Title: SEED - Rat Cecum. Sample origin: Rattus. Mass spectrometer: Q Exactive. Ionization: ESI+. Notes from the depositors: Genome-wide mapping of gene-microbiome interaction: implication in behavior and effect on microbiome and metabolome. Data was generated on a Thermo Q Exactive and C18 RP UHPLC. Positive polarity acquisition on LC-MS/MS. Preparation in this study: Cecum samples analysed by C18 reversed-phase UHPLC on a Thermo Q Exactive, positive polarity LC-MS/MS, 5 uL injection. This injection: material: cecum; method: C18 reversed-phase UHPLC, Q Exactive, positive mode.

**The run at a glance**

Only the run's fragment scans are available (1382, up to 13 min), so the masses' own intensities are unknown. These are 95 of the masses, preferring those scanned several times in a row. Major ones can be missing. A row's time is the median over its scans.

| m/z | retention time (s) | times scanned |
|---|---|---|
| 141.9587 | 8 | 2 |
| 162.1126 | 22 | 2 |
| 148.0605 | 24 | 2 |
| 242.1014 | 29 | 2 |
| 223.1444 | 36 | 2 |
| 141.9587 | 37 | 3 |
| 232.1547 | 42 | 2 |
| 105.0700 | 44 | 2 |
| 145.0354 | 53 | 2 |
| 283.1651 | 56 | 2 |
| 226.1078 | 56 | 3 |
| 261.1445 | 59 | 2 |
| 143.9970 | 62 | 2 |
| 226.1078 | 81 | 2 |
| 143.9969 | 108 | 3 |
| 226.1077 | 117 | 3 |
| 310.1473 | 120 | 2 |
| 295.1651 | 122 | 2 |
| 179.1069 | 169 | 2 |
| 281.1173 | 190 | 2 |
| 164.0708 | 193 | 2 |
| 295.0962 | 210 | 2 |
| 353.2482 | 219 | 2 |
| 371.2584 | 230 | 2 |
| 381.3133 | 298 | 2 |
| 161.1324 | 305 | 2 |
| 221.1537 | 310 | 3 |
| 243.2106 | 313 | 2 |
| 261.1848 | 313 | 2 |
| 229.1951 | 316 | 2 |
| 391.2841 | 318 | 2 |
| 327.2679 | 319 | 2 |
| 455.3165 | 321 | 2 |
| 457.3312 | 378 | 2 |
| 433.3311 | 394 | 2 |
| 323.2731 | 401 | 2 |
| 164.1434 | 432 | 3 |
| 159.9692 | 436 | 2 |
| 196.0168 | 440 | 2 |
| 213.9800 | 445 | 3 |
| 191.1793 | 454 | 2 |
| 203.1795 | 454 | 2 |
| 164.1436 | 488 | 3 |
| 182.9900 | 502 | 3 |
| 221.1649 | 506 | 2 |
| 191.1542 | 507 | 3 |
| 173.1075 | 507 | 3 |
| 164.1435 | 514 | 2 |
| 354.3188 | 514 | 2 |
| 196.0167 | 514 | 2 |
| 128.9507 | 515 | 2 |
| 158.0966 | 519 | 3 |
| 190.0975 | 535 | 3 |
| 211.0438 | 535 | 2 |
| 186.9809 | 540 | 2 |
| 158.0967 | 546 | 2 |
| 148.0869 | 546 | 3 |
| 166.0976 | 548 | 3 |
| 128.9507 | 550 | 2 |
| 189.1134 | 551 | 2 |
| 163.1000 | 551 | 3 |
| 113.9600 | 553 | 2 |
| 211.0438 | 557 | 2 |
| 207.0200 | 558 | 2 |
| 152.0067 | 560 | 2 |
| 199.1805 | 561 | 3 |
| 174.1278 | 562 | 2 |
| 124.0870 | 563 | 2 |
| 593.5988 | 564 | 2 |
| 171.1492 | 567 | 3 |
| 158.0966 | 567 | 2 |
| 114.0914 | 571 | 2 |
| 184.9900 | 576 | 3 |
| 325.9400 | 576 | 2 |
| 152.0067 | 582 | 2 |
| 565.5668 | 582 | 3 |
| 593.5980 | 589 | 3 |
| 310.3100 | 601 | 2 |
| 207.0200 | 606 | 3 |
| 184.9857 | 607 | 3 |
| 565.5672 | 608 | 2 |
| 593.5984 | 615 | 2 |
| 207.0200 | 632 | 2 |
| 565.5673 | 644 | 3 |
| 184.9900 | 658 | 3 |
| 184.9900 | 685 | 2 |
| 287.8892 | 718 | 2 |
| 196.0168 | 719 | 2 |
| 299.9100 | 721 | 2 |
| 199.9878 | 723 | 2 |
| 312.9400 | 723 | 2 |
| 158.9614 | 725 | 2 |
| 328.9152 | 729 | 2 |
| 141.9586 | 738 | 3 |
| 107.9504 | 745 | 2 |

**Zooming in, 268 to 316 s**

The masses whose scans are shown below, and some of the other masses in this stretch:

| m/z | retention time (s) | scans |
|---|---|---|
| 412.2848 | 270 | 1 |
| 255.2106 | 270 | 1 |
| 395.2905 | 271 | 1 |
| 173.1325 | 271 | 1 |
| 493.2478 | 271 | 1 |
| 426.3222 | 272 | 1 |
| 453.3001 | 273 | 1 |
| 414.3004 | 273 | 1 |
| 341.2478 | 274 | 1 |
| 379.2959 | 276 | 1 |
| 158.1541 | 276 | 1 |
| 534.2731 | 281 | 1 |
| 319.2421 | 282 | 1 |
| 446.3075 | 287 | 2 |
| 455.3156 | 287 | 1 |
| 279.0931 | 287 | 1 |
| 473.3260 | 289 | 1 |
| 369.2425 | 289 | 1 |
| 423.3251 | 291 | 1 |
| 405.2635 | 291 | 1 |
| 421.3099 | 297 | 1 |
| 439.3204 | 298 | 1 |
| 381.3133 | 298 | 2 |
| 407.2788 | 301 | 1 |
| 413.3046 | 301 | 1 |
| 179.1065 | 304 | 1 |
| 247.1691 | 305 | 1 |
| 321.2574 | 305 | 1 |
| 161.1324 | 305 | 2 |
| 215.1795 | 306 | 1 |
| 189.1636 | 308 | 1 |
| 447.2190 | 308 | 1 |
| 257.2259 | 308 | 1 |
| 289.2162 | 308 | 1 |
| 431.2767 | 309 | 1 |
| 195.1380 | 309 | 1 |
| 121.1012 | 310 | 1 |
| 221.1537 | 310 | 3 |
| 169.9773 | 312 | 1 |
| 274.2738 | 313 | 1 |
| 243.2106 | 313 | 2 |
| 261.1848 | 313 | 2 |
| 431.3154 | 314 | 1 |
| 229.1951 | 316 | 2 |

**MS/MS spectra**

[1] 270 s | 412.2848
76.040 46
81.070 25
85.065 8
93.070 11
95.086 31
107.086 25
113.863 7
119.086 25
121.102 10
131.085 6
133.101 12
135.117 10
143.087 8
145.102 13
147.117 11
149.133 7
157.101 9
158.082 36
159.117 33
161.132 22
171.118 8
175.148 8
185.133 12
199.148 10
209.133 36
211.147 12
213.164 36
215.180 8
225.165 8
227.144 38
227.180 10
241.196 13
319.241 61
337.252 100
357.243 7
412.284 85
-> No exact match. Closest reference: glycodeoxycholic acid, CC(CCC(=O)NCC(=O)O)C1CCC2C3CCC4CC(O)CCC4(C)C3CC(O)C12C ([M+H-2H2O]+ 414.3003), shifted by -2.0157 (-H2). That gives C26H38NO3+. The link is tentative.
Fragment ions:
76.040 = C2H6NO2+
81.070 = C6H9+
93.070 = C7H9+
95.086 = C7H11+
107.086 = C8H11+
119.086 = C9H11+
121.102 = C9H13+
131.085 = C10H11+
133.101 = C10H13+
135.117 = C10H15+
143.087 = C11H11+
145.102 = C11H13+
147.117 = C11H15+
149.133 = C11H17+
157.101 = C12H13+
158.082 = C7H12NO3+
159.117 = C12H15+
161.132 = C12H17+
175.148 = C13H19+
185.133 = C14H17+
199.148 = C15H19+
209.133 = C16H17+
211.147 = C16H19+
213.164 = C16H21+
215.180 = C16H23+
225.165 = C17H21+
227.144 = C16H19O+
227.180 = C17H23+
241.196 = C18H25+
319.241 = C24H31+
337.252 = C24H33O+
412.284 = C26H38NO3+ precursor

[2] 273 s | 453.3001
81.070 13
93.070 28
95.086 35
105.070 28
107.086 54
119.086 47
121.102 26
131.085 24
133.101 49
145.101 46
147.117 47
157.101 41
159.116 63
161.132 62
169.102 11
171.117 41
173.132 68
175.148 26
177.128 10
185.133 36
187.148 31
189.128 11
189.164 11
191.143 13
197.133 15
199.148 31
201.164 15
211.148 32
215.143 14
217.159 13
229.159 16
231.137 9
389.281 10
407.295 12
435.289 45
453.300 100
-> Ion formula C29H41O4+; adduct and structure open. Estimated probability 1.00.
Fragment ions:
81.070 = C6H9+
93.070 = C7H9+
95.086 = C7H11+
105.070 = C8H9+
107.086 = C8H11+
119.086 = C9H11+
121.102 = C9H13+
131.085 = C10H11+
133.101 = C10H13+
145.101 = C11H13+
147.117 = C11H15+
157.101 = C12H13+
159.116 = C12H15+
161.132 = C12H17+
169.102 = C13H13+
171.117 = C13H15+
173.132 = C13H17+
175.148 = C13H19+
177.128 = C12H17O+
185.133 = C14H17+
187.148 = C14H19+
189.128 = C13H17O+
189.164 = C14H21+
191.143 = C13H19O+
197.133 = C15H17+
199.148 = C15H19+
201.164 = C15H21+
211.148 = C16H19+
215.143 = C15H19O+
217.159 = C15H21O+
229.159 = C16H21O+
231.137 = C15H19O2+
407.295 = C28H39O2+
435.289 = C29H39O3+
453.300 = C29H41O4+ precursor

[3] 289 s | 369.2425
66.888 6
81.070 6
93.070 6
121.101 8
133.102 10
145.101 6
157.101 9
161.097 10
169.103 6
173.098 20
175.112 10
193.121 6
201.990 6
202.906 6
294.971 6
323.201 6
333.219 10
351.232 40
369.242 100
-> Ion formula C24H33O3+; adduct and structure open. Estimated probability 0.93.
Fragment ions:
81.070 = C6H9+
93.070 = C7H9+
121.101 = C9H13+
133.102 = C10H13+
145.101 = C11H13+
157.101 = C12H13+
161.097 = C11H13O+
175.112 = C12H15O+
193.121 = C12H17O2+
323.201 = C22H27O2+
351.232 = C24H31O2+
369.242 = C24H33O3+ precursor
Candidates, with the chance of each:
3-Oxochola-1,4,6-trien-24-oic acid, CC(CCC(=O)O)C1CCC2C3C=CC4=CC(=O)C=CC4(C)C3CCC12C as [M+H]+ 0.13
CC(C=CC(=O)O)C1CCC2C3C=CC4=CC(=O)CCC4(C)C3CCC12C as [M+H]+ 0.09
CC12CCC(O)C=C1C1CC1C1C2CCC2(C)C1C1CC1C21CCC(=O)O1 as [M+H]+ 0.07
12alpha-hydroxy-3-oxochola-4,6-dien-24-oate, CC(CCC(=O)O)C1CCC2C3C=CC4=CC(=O)CCC4(C)C3CC(O)C12C as [M+H-H2O]+ 0.05
none of these 0.66

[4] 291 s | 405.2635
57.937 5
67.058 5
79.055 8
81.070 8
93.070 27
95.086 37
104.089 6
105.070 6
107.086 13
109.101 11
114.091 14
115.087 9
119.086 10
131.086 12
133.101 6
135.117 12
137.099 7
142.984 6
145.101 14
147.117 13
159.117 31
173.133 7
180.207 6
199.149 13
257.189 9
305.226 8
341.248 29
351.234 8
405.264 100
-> Ion formula C24H37O5+; adduct and structure open. Estimated probability 0.96. Likely class: Steroids and steroid derivatives.
Fragment ions:
79.055 = C6H7+
81.070 = C6H9+
93.070 = C7H9+
95.086 = C7H11+
105.070 = C8H9+
107.086 = C8H11+
109.101 = C8H13+
119.086 = C9H11+
131.086 = C10H11+
133.101 = C10H13+
135.117 = C10H15+
145.101 = C11H13+
147.117 = C11H15+
159.117 = C12H15+
173.133 = C13H17+
199.149 = C15H19+
257.189 = C18H25O+
305.226 = C23H29+
341.248 = C23H33O2+
405.264 = C24H37O5+ precursor

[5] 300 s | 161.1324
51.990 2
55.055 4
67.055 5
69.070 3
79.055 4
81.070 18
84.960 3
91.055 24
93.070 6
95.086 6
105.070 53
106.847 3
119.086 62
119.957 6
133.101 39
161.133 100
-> Ion formula C12H17+; adduct and structure open. Estimated probability 0.99.
Fragment ions:
55.055 = C4H7+
67.055 = C5H7+
69.070 = C5H9+
79.055 = C6H7+
81.070 = C6H9+
91.055 = C7H7+
93.070 = C7H9+
95.086 = C7H11+
105.070 = C8H9+
119.086 = C9H11+
133.101 = C10H13+
161.133 = C12H17+ precursor

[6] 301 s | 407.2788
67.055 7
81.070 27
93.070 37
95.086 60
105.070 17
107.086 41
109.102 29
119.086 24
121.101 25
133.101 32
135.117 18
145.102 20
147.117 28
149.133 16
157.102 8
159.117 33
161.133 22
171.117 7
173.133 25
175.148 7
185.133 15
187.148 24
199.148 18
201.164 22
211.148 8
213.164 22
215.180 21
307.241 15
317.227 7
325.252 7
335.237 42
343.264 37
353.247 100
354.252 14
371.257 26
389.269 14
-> Ion C24H39O5+, likely [M+H]+ of C24H38O5; structure open. Estimated probability 0.95. Likely class: Steroids and steroid derivatives.
Fragment ions:
67.055 = C5H7+
81.070 = C6H9+
93.070 = C7H9+
95.086 = C7H11+
105.070 = C8H9+
107.086 = C8H11+
109.102 = C8H13+
119.086 = C9H11+
121.101 = C9H13+
133.101 = C10H13+
135.117 = C10H15+
145.102 = C11H13+
147.117 = C11H15+
149.133 = C11H17+
157.102 = C12H13+
159.117 = C12H15+
161.133 = C12H17+
171.117 = C13H15+
173.133 = C13H17+
175.148 = C13H19+
185.133 = C14H17+
187.148 = C14H19+
199.148 = C15H19+
201.164 = C15H21+
211.148 = C16H19+
213.164 = C16H21+
215.180 = C16H23+
317.227 = C24H29+
325.252 = C23H33O+
335.237 = C24H31O+
343.264 = C23H35O2+
353.247 = C24H33O2+
389.269 = C24H37O4+
Candidates for C24H38O5 [M+H]+, with the chance of each:
CC(CCC(=O)O)C1CCC2C3C(=O)C(O)C4CC(O)CCC4(C)C3CCC12C 0.14
3alpha,12beta-Dihydroxy-11-oxo-5beta-cholan-24-oic Acid, CC(CCC(=O)O)C1CCC2C3CCC4CC(O)CCC4(C)C3C(=O)C(O)C12C 0.06
7-Ketodeoxycholic acid, CC(CCC(=O)O)C1CCC2C3C(=O)CC4CC(O)CCC4(C)C3CC(O)C12C 0.04
CC(CCC(=O)O)C1CCC2C3CCC4CC(O)CCC4(C)C3CC(=O)OC12C 0.04
none of these 0.72

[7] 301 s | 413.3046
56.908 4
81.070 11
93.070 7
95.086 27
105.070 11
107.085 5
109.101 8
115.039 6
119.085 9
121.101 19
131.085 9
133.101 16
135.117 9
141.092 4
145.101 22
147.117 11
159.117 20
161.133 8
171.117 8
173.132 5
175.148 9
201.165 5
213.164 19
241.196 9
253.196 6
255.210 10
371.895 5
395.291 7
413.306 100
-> Ion formula C27H41O3+; adduct and structure open. Estimated probability 1.00. Likely class: Steroids and steroid derivatives.
Fragment ions:
81.070 = C6H9+
93.070 = C7H9+
95.086 = C7H11+
105.070 = C8H9+
107.085 = C8H11+
109.101 = C8H13+
115.039 = C5H7O3+
119.085 = C9H11+
121.101 = C9H13+
131.085 = C10H11+
133.101 = C10H13+
135.117 = C10H15+
145.101 = C11H13+
147.117 = C11H15+
159.117 = C12H15+
161.133 = C12H17+
171.117 = C13H15+
173.132 = C13H17+
175.148 = C13H19+
201.165 = C15H21+
213.164 = C16H21+
241.196 = C18H25+
253.196 = C19H25+
413.306 = C27H41O3+ precursor
Candidates for C27H44O5 [M+H-2H2O]+, with the chance of each:
CC(=CCCC(C)C1CCC2C3C(O)CC4CC(O)CCC4(C)C3CC(O)C12C)C(=O)O 0.12
none of these 0.88

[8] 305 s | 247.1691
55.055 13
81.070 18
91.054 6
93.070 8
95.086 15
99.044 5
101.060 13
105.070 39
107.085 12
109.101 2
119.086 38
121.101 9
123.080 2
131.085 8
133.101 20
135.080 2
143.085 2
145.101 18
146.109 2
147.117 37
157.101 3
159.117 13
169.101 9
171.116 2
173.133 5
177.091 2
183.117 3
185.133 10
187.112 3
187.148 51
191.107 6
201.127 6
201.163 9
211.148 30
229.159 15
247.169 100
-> Ion formula C16H23O2+; adduct and structure open. Estimated probability 1.00.
Fragment ions:
55.055 = C4H7+
81.070 = C6H9+
91.054 = C7H7+
93.070 = C7H9+
95.086 = C7H11+
99.044 = C5H7O2+
101.060 = C5H9O2+
105.070 = C8H9+
107.085 = C8H11+
109.101 = C8H13+
119.086 = C9H11+
121.101 = C9H13+
131.085 = C10H11+
133.101 = C10H13+
135.080 = C9H11O+
143.085 = C11H11+
145.101 = C11H13+
147.117 = C11H15+
157.101 = C12H13+
159.117 = C12H15+
169.101 = C13H13+
171.116 = C13H15+
173.133 = C13H17+
177.091 = C11H13O2+
183.117 = C14H15+
185.133 = C14H17+
187.112 = C13H15O+
187.148 = C14H19+
191.107 = C12H15O2+
201.127 = C14H17O+
201.163 = C15H21+
211.148 = C16H19+
229.159 = C16H21O+
247.169 = C16H23O2+ precursor

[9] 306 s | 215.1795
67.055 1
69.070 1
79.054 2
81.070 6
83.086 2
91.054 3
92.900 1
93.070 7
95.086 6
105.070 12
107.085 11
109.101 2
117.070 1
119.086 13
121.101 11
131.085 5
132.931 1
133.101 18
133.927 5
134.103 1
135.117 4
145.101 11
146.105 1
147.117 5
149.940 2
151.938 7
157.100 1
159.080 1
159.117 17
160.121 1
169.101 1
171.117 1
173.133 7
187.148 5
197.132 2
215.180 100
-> Ion formula C16H23+; adduct and structure open. Estimated probability 1.00.
Fragment ions:
67.055 = C5H7+
69.070 = C5H9+
79.054 = C6H7+
81.070 = C6H9+
83.086 = C6H11+
91.054 = C7H7+
93.070 = C7H9+
95.086 = C7H11+
105.070 = C8H9+
107.085 = C8H11+
109.101 = C8H13+
117.070 = C9H9+
119.086 = C9H11+
121.101 = C9H13+
131.085 = C10H11+
133.101 = C10H13+
135.117 = C10H15+
145.101 = C11H13+
147.117 = C11H15+
159.117 = C12H15+
173.133 = C13H17+
187.148 = C14H19+
215.180 = C16H23+ precursor

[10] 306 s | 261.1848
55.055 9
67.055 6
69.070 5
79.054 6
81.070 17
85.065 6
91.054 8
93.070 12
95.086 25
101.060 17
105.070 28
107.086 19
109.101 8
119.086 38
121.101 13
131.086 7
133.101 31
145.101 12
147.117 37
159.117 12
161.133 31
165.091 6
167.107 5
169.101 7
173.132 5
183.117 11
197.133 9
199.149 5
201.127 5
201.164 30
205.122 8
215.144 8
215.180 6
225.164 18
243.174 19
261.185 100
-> Ion formula C17H25O2+; adduct and structure open. Estimated probability 1.00.
Fragment ions:
55.055 = C4H7+
67.055 = C5H7+
69.070 = C5H9+
79.054 = C6H7+
81.070 = C6H9+
85.065 = C5H9O+
91.054 = C7H7+
93.070 = C7H9+
95.086 = C7H11+
101.060 = C5H9O2+
105.070 = C8H9+
107.086 = C8H11+
109.101 = C8H13+
119.086 = C9H11+
121.101 = C9H13+
131.086 = C10H11+
133.101 = C10H13+
145.101 = C11H13+
147.117 = C11H15+
159.117 = C12H15+
161.133 = C12H17+
165.091 = C10H13O2+
167.107 = C10H15O2+
173.132 = C13H17+
183.117 = C14H15+
197.133 = C15H17+
199.149 = C15H19+
201.127 = C14H17O+
201.164 = C15H21+
205.122 = C13H17O2+
215.144 = C15H19O+
215.180 = C16H23+
225.164 = C17H21+
243.174 = C17H23O+
261.185 = C17H25O2+ precursor

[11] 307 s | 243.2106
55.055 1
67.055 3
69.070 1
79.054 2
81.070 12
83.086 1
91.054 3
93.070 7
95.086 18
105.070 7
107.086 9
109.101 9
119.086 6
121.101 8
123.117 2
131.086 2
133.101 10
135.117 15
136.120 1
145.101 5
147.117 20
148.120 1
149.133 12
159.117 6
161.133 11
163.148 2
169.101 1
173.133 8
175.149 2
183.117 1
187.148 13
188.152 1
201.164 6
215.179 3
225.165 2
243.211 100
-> Ion formula C18H27+; adduct and structure open. Estimated probability 1.00.
Fragment ions:
55.055 = C4H7+
67.055 = C5H7+
69.070 = C5H9+
79.054 = C6H7+
81.070 = C6H9+
83.086 = C6H11+
91.054 = C7H7+
93.070 = C7H9+
95.086 = C7H11+
105.070 = C8H9+
107.086 = C8H11+
109.101 = C8H13+
119.086 = C9H11+
121.101 = C9H13+
123.117 = C9H15+
131.086 = C10H11+
133.101 = C10H13+
135.117 = C10H15+
145.101 = C11H13+
147.117 = C11H15+
149.133 = C11H17+
159.117 = C12H15+
161.133 = C12H17+
163.148 = C12H19+
173.133 = C13H17+
175.149 = C13H19+
187.148 = C14H19+
201.164 = C15H21+
215.179 = C16H23+
243.211 = C18H27+ precursor

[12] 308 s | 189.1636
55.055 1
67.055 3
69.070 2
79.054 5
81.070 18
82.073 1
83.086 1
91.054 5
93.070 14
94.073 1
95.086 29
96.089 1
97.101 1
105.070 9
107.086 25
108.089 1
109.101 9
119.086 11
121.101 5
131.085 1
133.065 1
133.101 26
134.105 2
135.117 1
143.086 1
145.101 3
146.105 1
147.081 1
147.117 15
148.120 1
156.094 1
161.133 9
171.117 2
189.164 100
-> Ion formula C14H21+; adduct and structure open. Estimated probability 1.00.
Fragment ions:
67.055 = C5H7+
69.070 = C5H9+
79.054 = C6H7+
81.070 = C6H9+
91.054 = C7H7+
93.070 = C7H9+
95.086 = C7H11+
105.070 = C8H9+
107.086 = C8H11+
109.101 = C8H13+
119.086 = C9H11+
121.101 = C9H13+
133.101 = C10H13+
145.101 = C11H13+
147.117 = C11H15+
161.133 = C12H17+
189.164 = C14H21+ precursor

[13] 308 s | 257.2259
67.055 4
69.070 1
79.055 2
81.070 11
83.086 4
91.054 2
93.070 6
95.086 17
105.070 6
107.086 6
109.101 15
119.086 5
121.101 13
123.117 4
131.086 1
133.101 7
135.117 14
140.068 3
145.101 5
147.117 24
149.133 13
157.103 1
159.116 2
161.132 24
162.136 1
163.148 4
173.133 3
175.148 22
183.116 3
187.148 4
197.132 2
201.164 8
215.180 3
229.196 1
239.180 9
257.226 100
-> Ion formula C19H29+; adduct and structure open. Estimated probability 1.00. Likely class: Steroids and steroid derivatives.
Fragment ions:
67.055 = C5H7+
69.070 = C5H9+
79.055 = C6H7+
81.070 = C6H9+
83.086 = C6H11+
91.054 = C7H7+
93.070 = C7H9+
95.086 = C7H11+
105.070 = C8H9+
107.086 = C8H11+
109.101 = C8H13+
119.086 = C9H11+
121.101 = C9H13+
123.117 = C9H15+
131.086 = C10H11+
133.101 = C10H13+
135.117 = C10H15+
145.101 = C11H13+
147.117 = C11H15+
149.133 = C11H17+
159.116 = C12H15+
161.132 = C12H17+
163.148 = C12H19+
173.133 = C13H17+
175.148 = C13H19+
187.148 = C14H19+
201.164 = C15H21+
215.180 = C16H23+
229.196 = C17H25+
257.226 = C19H29+ precursor
Candidates, with the chance of each:
Androstane-3,17-diol, CC12CCC3C(CCC4CC(O)CCC43C)C1CCC2O as [M+H-2H2O]+ 0.14
CC12CCCC1C1CC=C3CC(O)CCC3(C)C1CC2 as [M+H-H2O]+ 0.09
CC12CCCC=C1CCC1C2CCC2(C)C(O)CCC12 as [M+H-H2O]+ 0.09
none of these 0.68

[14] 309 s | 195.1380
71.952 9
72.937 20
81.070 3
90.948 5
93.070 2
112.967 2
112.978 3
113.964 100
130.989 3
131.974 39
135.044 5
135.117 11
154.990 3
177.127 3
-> Ion C12H19O2+, likely [M+H]+ of C12H18O2; structure open. Some main peaks are unassigned, so the spectrum may be mixed.

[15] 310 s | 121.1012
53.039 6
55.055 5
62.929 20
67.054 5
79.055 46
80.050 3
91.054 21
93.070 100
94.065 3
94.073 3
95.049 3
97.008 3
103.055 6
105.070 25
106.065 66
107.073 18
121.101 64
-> Ion formula C9H13+; adduct and structure open. Estimated probability 0.99.
Fragment ions:
53.039 = C4H5+
55.055 = C4H7+
67.054 = C5H7+
79.055 = C6H7+
91.054 = C7H7+
93.070 = C7H9+
105.070 = C8H9+
121.101 = C9H13+ precursor
Candidates for C9H14O [M+H-H2O]+, with the chance of each:
2-methylocta-3,5,7-trien-2-ol, C=CC=CC=CC(C)(C)O 0.07
nona-3,5,7-trien-2-ol, CC=CC=CC=CC(C)O 0.03
none of these 0.90

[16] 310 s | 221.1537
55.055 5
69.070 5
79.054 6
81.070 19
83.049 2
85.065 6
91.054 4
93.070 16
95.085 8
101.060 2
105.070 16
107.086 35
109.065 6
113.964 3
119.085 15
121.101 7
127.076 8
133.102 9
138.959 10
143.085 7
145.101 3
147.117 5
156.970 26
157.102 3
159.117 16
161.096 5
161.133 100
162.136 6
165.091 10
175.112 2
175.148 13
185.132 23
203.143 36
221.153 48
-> Ion formula C14H21O2+; adduct and structure open. Estimated probability 1.00.
Fragment ions:
55.055 = C4H7+
69.070 = C5H9+
79.054 = C6H7+
81.070 = C6H9+
85.065 = C5H9O+
91.054 = C7H7+
93.070 = C7H9+
95.085 = C7H11+
105.070 = C8H9+
107.086 = C8H11+
109.065 = C7H9O+
119.085 = C9H11+
121.101 = C9H13+
127.076 = C7H11O2+
133.102 = C10H13+
143.085 = C11H11+
147.117 = C11H15+
159.117 = C12H15+
161.096 = C11H13O+
161.133 = C12H17+
165.091 = C10H13O2+
175.148 = C13H19+
185.132 = C14H17+
203.143 = C14H19O+
221.153 = C14H21O2+ precursor

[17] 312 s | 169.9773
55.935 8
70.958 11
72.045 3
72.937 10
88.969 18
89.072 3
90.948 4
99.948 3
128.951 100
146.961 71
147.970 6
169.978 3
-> Reads as inorganic or metal-containing ion. Estimated probability 0.80.

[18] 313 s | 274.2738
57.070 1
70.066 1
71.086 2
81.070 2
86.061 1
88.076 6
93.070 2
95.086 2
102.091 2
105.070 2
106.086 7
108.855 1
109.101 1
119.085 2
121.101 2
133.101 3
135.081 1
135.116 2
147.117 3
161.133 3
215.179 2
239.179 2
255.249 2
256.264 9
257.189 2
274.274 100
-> Ion formula C16H36NO2+; adduct and structure open. Estimated probability 1.00.
Fragment ions:
57.070 = C4H9+
71.086 = C5H11+
81.070 = C6H9+
93.070 = C7H9+
95.086 = C7H11+
109.101 = C8H13+
121.101 = C9H13+
135.116 = C10H15+
256.264 = C16H34NO+
274.274 = C16H36NO2+ precursor

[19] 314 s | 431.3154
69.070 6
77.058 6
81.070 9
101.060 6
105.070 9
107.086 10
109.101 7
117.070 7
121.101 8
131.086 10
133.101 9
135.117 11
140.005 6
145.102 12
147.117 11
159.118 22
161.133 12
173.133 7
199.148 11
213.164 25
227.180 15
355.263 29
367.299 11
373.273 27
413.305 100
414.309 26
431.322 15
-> Ion formula C27H43O4+; adduct and structure open. Estimated probability 1.00. Likely class: Steroids and steroid derivatives.
Fragment ions:
69.070 = C5H9+
81.070 = C6H9+
101.060 = C5H9O2+
105.070 = C8H9+
107.086 = C8H11+
109.101 = C8H13+
117.070 = C9H9+
121.101 = C9H13+
131.086 = C10H11+
133.101 = C10H13+
135.117 = C10H15+
145.102 = C11H13+
147.117 = C11H15+
159.118 = C12H15+
161.133 = C12H17+
173.133 = C13H17+
199.148 = C15H19+
213.164 = C16H21+
227.180 = C17H23+
355.263 = C24H35O2+
367.299 = C26H39O+
373.273 = C24H37O3+
413.305 = C27H41O3+

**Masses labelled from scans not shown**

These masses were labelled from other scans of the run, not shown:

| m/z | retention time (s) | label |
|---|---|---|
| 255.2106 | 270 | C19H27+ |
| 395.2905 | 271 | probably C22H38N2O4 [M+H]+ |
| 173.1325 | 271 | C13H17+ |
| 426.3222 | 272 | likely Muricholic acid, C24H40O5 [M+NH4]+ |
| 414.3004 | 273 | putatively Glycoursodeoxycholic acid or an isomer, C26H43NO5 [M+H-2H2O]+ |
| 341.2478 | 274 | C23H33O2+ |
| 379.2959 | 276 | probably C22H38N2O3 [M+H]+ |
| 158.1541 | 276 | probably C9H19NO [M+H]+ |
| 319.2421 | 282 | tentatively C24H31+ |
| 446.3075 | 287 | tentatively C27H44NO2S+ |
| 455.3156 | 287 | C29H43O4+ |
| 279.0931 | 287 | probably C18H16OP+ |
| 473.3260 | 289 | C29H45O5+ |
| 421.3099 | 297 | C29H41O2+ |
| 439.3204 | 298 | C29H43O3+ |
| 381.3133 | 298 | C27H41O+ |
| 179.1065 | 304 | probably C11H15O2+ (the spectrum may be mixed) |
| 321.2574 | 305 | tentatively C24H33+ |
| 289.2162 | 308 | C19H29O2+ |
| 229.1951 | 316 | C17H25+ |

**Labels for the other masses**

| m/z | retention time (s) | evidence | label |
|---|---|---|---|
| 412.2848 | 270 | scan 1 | C26H38NO3+ |
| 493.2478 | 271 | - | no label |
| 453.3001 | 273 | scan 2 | C29H41O4+ |
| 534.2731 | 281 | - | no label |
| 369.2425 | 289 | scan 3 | C24H33O3+ |
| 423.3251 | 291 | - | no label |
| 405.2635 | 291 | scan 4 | C24H37O5+ |
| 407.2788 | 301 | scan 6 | probably C24H38O5 [M+H]+ |
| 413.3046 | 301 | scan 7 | C27H41O3+ |
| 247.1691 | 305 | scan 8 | C16H23O2+ |
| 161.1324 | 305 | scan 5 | C12H17+ |
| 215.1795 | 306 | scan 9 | C16H23+ |
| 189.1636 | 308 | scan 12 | C14H21+ |
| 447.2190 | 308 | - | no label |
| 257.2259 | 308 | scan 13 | C19H29+ |
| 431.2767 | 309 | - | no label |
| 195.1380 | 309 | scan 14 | probably C12H18O2 [M+H]+ (the spectrum may be mixed) |
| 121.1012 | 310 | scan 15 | C9H13+ |
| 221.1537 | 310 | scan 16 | C14H21O2+ |
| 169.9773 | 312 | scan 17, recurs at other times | probably an inorganic or metal-containing ion (perhaps background, or a peak's tail) |
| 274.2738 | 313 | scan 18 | C16H36NO2+ |
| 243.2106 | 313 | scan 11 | C18H27+ |
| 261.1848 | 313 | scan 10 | C17H25O2+ |
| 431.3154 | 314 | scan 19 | C27H43O4+ |